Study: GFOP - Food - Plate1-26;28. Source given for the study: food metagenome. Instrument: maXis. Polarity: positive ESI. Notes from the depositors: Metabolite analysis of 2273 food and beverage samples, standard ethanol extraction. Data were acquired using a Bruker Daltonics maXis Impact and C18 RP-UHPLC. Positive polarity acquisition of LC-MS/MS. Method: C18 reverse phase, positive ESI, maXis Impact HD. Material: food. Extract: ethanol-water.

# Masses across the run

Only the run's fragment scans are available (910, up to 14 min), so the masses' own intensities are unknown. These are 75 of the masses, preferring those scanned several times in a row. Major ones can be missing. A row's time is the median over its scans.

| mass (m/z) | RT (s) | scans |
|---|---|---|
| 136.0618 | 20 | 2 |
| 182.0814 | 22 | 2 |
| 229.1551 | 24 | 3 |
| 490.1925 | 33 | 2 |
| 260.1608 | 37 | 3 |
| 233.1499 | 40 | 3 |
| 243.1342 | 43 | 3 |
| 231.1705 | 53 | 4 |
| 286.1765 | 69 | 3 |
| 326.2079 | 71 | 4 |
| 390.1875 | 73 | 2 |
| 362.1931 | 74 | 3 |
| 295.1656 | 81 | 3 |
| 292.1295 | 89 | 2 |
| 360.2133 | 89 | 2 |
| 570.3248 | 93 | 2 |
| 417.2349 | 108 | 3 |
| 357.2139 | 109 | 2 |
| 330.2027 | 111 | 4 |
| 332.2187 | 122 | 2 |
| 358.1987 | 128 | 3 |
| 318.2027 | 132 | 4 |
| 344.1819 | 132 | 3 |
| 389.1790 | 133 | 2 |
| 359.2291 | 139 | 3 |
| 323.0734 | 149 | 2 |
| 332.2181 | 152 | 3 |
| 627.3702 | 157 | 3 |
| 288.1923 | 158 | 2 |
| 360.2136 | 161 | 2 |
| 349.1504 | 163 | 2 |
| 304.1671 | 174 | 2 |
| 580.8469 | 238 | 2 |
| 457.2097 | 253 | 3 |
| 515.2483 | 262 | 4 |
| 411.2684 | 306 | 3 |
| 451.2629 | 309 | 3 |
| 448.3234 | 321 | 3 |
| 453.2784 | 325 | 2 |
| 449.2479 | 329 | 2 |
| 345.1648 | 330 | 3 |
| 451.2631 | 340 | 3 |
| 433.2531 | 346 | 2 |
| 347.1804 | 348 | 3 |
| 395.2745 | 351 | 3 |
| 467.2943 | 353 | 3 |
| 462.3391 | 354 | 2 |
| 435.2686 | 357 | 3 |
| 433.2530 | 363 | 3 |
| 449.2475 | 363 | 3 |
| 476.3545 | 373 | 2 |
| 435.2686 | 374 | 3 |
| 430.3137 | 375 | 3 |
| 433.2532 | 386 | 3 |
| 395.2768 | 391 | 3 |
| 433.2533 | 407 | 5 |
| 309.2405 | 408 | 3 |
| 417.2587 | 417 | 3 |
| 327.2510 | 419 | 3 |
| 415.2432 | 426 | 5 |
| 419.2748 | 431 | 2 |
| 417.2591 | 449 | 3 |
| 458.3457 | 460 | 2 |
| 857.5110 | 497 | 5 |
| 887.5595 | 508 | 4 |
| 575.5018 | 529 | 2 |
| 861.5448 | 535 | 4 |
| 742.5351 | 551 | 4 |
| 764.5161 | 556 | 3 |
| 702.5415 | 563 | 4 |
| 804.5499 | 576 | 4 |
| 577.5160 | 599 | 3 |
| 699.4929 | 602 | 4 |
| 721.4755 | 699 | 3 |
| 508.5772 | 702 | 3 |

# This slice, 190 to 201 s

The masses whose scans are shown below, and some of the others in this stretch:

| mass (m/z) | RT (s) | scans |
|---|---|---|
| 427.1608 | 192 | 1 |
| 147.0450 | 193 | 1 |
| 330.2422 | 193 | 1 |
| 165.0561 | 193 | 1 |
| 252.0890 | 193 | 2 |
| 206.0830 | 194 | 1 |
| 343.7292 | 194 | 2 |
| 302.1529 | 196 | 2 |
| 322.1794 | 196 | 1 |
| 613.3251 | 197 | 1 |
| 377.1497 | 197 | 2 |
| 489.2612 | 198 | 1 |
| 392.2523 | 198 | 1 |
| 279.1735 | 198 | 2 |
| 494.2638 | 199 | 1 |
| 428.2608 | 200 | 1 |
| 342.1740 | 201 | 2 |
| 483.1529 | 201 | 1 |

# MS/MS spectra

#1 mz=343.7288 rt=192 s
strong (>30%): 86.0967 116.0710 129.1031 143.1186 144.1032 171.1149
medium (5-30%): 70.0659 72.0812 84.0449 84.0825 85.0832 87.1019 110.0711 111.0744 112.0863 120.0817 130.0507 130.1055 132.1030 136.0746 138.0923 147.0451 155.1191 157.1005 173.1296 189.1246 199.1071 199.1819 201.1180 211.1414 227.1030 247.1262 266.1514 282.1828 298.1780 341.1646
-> Low-mass fragments fit 116.0710 C5H10NO2+, 86.0967 C5H12N+, 84.0825 C5H10N+, 84.0449 C4H6NO+, 72.0812 C4H10N+, 70.0659 C4H8N+.

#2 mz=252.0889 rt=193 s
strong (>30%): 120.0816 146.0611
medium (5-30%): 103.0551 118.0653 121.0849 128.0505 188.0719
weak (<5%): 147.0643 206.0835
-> Tentatively n-carboxyacetyl-d-phenylalanine, O=C(O)CC(=O)NC(Cc1ccccc1)C(=O)O (C12H13NO5, [M+H]+). (p = 0.52).
Peak formulas, by exact mass: 188.0719: C11H10NO2+ (CH2O2 + H2O lost); 146.0611: C9H8NO+ (C3H6O4 lost); 128.0505: C9H6N+ (C3H8O5 lost); 120.0816: C8H10N+ (C4H4O5 lost); 118.0653: C8H8N+ (C4H6O5 lost); 103.0551: C8H7+ (C4H7NO5 lost)
Possible structures for C12H13NO5 [M+H]+ (probability): n-carboxyacetyl-d-phenylalanine, O=C(O)CC(=O)NC(Cc1ccccc1)C(=O)O 0.52; not listed 0.48

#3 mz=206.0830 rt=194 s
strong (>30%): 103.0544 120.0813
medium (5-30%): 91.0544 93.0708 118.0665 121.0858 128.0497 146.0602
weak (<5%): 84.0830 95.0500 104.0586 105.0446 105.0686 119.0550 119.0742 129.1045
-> [M+H]+ of C11H11NO3, probably Indolelactic acid, O=C(O)C(O)Cc1c[nH]c2ccccc12. This scan alone may not settle the call. (p = 0.73).
Peak formulas, by exact mass: 146.0602: C9H8NO+ (C2H4O2 lost); 128.0497: C9H6N+ (C2H6O3 lost); 120.0813: C8H10N+ (C3H2O3 lost); 118.0665: C8H8N+ (*c1c[nH]c2ccccc12); 105.0686: C8H9+ (C3H3NO3 lost); 103.0544: C8H7+ (C3H5NO3 lost); 93.0708: C7H9+ (C4H3NO3 lost); 91.0544: C7H7+ (C4H5NO3 lost)
Possible structures for C11H11NO3 [M+H]+ (probability): Indolelactic acid, O=C(O)C(O)Cc1c[nH]c2ccccc12 0.73; not listed 0.27

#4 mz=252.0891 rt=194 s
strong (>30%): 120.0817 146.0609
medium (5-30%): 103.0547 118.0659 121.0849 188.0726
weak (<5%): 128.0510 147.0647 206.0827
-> Tentatively n-carboxyacetyl-d-phenylalanine, O=C(O)CC(=O)NC(Cc1ccccc1)C(=O)O (C12H13NO5, [M+H]+). (p = 0.52).
Peak formulas, by exact mass: 146.0609: C9H8NO+ (C3H6O4 lost); 128.0510: C9H6N+ (C3H8O5 lost); 120.0817: C8H10N+ (C4H4O5 lost); 118.0659: C8H8N+ (C4H6O5 lost); 103.0547: C8H7+ (C4H7NO5 lost)
Possible structures for C12H13NO5 [M+H]+ (probability): n-carboxyacetyl-d-phenylalanine, O=C(O)CC(=O)NC(Cc1ccccc1)C(=O)O 0.52; not listed 0.48

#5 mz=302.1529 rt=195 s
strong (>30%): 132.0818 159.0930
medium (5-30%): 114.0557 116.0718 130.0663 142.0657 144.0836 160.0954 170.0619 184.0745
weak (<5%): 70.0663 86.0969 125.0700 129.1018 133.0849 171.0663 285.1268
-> Likely trp-pro, NC(Cc1c[nH]c2ccccc12)C(=O)N1CCCC1C(=O)O or a close isomer (C16H19N3O3, [M+H]+). This scan alone may not settle the call. (p = 0.78).
Peak formulas, by exact mass: 159.0930: C10H11N2+ (C6H9NO3 lost); 142.0657: C10H8N+ (C6H12N2O3 lost); 132.0818: C9H10N+ (C7H10N2O3 lost); 130.0663: C9H8N+ (C7H12N2O3 lost); 125.0700: C6H9N2O+ (C10H11NO2 lost); 116.0718: C5H10NO2+ (C11H10N2O lost); 114.0557: C5H8NO2+ (C11H12N2O lost)

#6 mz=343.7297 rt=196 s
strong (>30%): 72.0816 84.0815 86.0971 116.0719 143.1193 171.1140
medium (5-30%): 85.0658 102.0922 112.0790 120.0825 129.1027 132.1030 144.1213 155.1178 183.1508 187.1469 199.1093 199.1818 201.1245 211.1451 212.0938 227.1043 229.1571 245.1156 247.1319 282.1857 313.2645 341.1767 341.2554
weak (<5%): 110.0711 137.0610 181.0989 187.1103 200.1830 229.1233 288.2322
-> Low-mass fragments fit 143.1193 C7H15N2O+, 116.0719 C5H10NO2+, 86.0971 C5H12N+, 84.0815 C5H10N+, 72.0816 C4H10N+.

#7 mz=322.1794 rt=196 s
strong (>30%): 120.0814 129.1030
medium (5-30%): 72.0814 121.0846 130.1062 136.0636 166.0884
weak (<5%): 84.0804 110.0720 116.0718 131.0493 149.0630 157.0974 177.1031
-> Likely formula C16H23N3O4 ([M+H]+, ion C16H24N3O4+). (p = 0.96).
Peak formulas, by exact mass: 157.0974: C7H13N2O2+ (C9H11NO2 lost); 129.1030: C6H13N2O+ (C10H11NO3 lost); 120.0814: C8H10N+; 72.0814: C4H10N+

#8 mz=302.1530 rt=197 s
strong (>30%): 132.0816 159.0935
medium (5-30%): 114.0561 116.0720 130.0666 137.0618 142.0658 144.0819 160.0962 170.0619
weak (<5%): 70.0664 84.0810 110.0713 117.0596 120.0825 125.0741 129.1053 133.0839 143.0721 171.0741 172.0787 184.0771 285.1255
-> Likely trp-pro, NC(Cc1c[nH]c2ccccc12)C(=O)N1CCCC1C(=O)O or a close isomer (C16H19N3O3, [M+H]+). Much of the strong signal is not assigned to this ion.

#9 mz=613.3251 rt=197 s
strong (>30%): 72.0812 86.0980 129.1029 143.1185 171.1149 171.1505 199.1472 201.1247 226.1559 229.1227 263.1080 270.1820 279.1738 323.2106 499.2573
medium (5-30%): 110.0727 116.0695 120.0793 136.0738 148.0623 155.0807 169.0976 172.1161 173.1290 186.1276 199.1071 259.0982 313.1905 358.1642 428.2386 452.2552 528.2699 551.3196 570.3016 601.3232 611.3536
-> Low-mass fragments fit 116.0695 C5H10NO2+, 86.0980 C5H12N+, 72.0812 C4H10N+.

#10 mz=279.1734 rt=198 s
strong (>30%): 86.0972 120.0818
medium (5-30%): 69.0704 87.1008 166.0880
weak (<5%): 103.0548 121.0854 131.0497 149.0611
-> [M+H]+ of C15H22N2O3; a weak lead is H-Ile-Phe, CCC(C)C(N)C(=O)NC(Cc1ccccc1)C(=O)O or something close to it. This scan alone may not settle the call. (p = 0.58).
Peak formulas, by exact mass: 120.0818: C8H10N+ (C7H13NO3 lost); 86.0972: C5H12N+ (C10H11NO3 lost); 69.0704: C5H9+
Possible structures for C15H22N2O3 [M+H]+ (probability): H-Ile-Phe, CCC(C)C(N)C(=O)NC(Cc1ccccc1)C(=O)O 0.22; H-Leu-Phe-OH, CC(C)CC(N)C(=O)NC(Cc1ccccc1)C(=O)O 0.14; not listed 0.64

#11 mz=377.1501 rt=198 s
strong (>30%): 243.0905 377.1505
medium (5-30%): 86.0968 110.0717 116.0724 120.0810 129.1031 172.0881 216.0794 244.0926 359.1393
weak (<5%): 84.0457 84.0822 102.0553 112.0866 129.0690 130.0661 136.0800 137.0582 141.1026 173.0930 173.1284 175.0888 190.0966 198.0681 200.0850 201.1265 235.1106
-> Tentatively Riboflavin, Cc1cc2nc3c(=O)[nH]c(=O)nc-3n(CC(O)C(O)C(O)CO)c2cc1C (C17H20N4O6, [M+H]+). (p = 0.64).
Peak formulas, by exact mass: 216.0794: C16H10N+; 200.0850: C4H14N3O6+ (C13H7N lost); 129.1031: C6H13N2O+; 120.0810: C8H10N+; 110.0717: C5H8N3+; 86.0968: C5H12N+; 84.0822: C5H10N+
Possible structures for C17H20N4O6 [M+H]+ (probability): Riboflavin, Cc1cc2nc3c(=O)[nH]c(=O)nc-3n(CC(O)C(O)C(O)CO)c2cc1C 0.64; not listed 0.36

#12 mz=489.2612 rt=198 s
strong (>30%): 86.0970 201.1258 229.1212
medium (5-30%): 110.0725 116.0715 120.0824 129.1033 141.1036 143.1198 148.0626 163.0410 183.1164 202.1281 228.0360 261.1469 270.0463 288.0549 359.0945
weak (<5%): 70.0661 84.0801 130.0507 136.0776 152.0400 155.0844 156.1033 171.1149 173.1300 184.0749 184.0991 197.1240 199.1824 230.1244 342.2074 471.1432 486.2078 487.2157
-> Low-mass fragments fit 141.1036 C7H13N2O+, 116.0715 C5H10NO2+, 86.0970 C5H12N+.

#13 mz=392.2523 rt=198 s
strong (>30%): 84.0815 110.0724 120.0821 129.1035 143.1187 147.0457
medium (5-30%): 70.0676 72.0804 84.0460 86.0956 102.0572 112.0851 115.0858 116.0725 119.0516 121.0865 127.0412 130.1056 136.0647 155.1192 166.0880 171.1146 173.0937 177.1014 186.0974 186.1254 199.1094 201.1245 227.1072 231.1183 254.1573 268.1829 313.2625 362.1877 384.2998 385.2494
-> Low-mass fragments fit 155.1192 C8H15N2O+, 115.0858 C5H11N2O+, 86.0956 C5H12N+, 84.0815 C5H10N+, 84.0460 C4H6NO+, 72.0804 C4H10N+.

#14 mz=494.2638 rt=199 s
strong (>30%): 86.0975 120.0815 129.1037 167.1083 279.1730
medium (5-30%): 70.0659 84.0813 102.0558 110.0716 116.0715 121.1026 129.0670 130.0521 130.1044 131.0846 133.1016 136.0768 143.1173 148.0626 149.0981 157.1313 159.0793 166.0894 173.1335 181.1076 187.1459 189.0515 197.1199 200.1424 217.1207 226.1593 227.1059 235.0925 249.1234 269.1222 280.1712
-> Ion formula probably C23H36N5O7+. This scan alone may not settle the call. (p = 0.59).
Peak formulas, by exact mass: 280.1712: C19H22NO+; 269.1222: C11H17N4O4+; 249.1234: C13H17N2O3+; 235.0925: C8H15N2O6+; 227.1059: C15H15O2+; 226.1593: C16H20N+; 217.1207: C14H17O2+; 200.1424: C14H18N+; 189.0515: C6H9N2O5+; 173.1335: C13H17+; 167.1083: C10H15O2+; 159.0793: C11H11O+; 148.0626: C6H6N5+; 143.1173: C7H15N2O+; 136.0768: C8H10NO+; 133.1016: C10H13+; 131.0846: C10H11+; 129.1037: C6H13N2O+; 129.0670: C5H9N2O2+; 121.1026: C9H13+; 120.0815: C8H10N+; 116.0715: C5H10NO2+; 110.0716: C5H8N3+; 102.0558: C4H8NO2+; 86.0975: C5H12N+; 84.0813: C5H10N+; 70.0659: C4H8N+

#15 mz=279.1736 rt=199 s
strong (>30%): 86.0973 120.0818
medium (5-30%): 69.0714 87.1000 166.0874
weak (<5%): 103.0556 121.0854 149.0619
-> Ion formula probably C15H23N2O3+. This scan alone may not settle the call. (p = 0.64).
Peak formulas, by exact mass: 166.0874: C9H12NO2+ (C6H11NO lost); 120.0818: C8H10N+ (C7H13NO3 lost); 86.0973: C5H12N+ (C10H11NO3 lost); 69.0714: C5H9+

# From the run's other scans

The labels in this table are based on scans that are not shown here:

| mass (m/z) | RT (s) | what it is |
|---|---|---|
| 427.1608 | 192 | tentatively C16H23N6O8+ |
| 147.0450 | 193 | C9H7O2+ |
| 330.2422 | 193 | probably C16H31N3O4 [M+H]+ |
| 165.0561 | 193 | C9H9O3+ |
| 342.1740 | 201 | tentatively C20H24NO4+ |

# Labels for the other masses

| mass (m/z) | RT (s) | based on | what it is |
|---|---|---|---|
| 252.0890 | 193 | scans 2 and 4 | tentatively n-carboxyacetyl-d-phenylalanine, C12H13NO5 [M+H]+ |
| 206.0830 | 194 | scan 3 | likely Indolelactic acid, C11H11NO3 [M+H]+ |
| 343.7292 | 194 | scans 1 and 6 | not assigned |
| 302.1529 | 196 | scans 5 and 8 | likely trp-pro or an isomer, C16H19N3O3 [M+H]+ |
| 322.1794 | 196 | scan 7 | probably C16H23N3O4 [M+H]+ |
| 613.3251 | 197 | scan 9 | not assigned |
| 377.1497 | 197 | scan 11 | tentatively Riboflavin, C17H20N4O6 [M+H]+ |
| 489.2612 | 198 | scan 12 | not assigned |
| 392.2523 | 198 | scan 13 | not assigned |
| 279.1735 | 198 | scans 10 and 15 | tentatively H-Ile-Phe or an isomer, C15H22N2O3 [M+H]+ |
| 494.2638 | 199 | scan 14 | tentatively C23H36N5O7+ |
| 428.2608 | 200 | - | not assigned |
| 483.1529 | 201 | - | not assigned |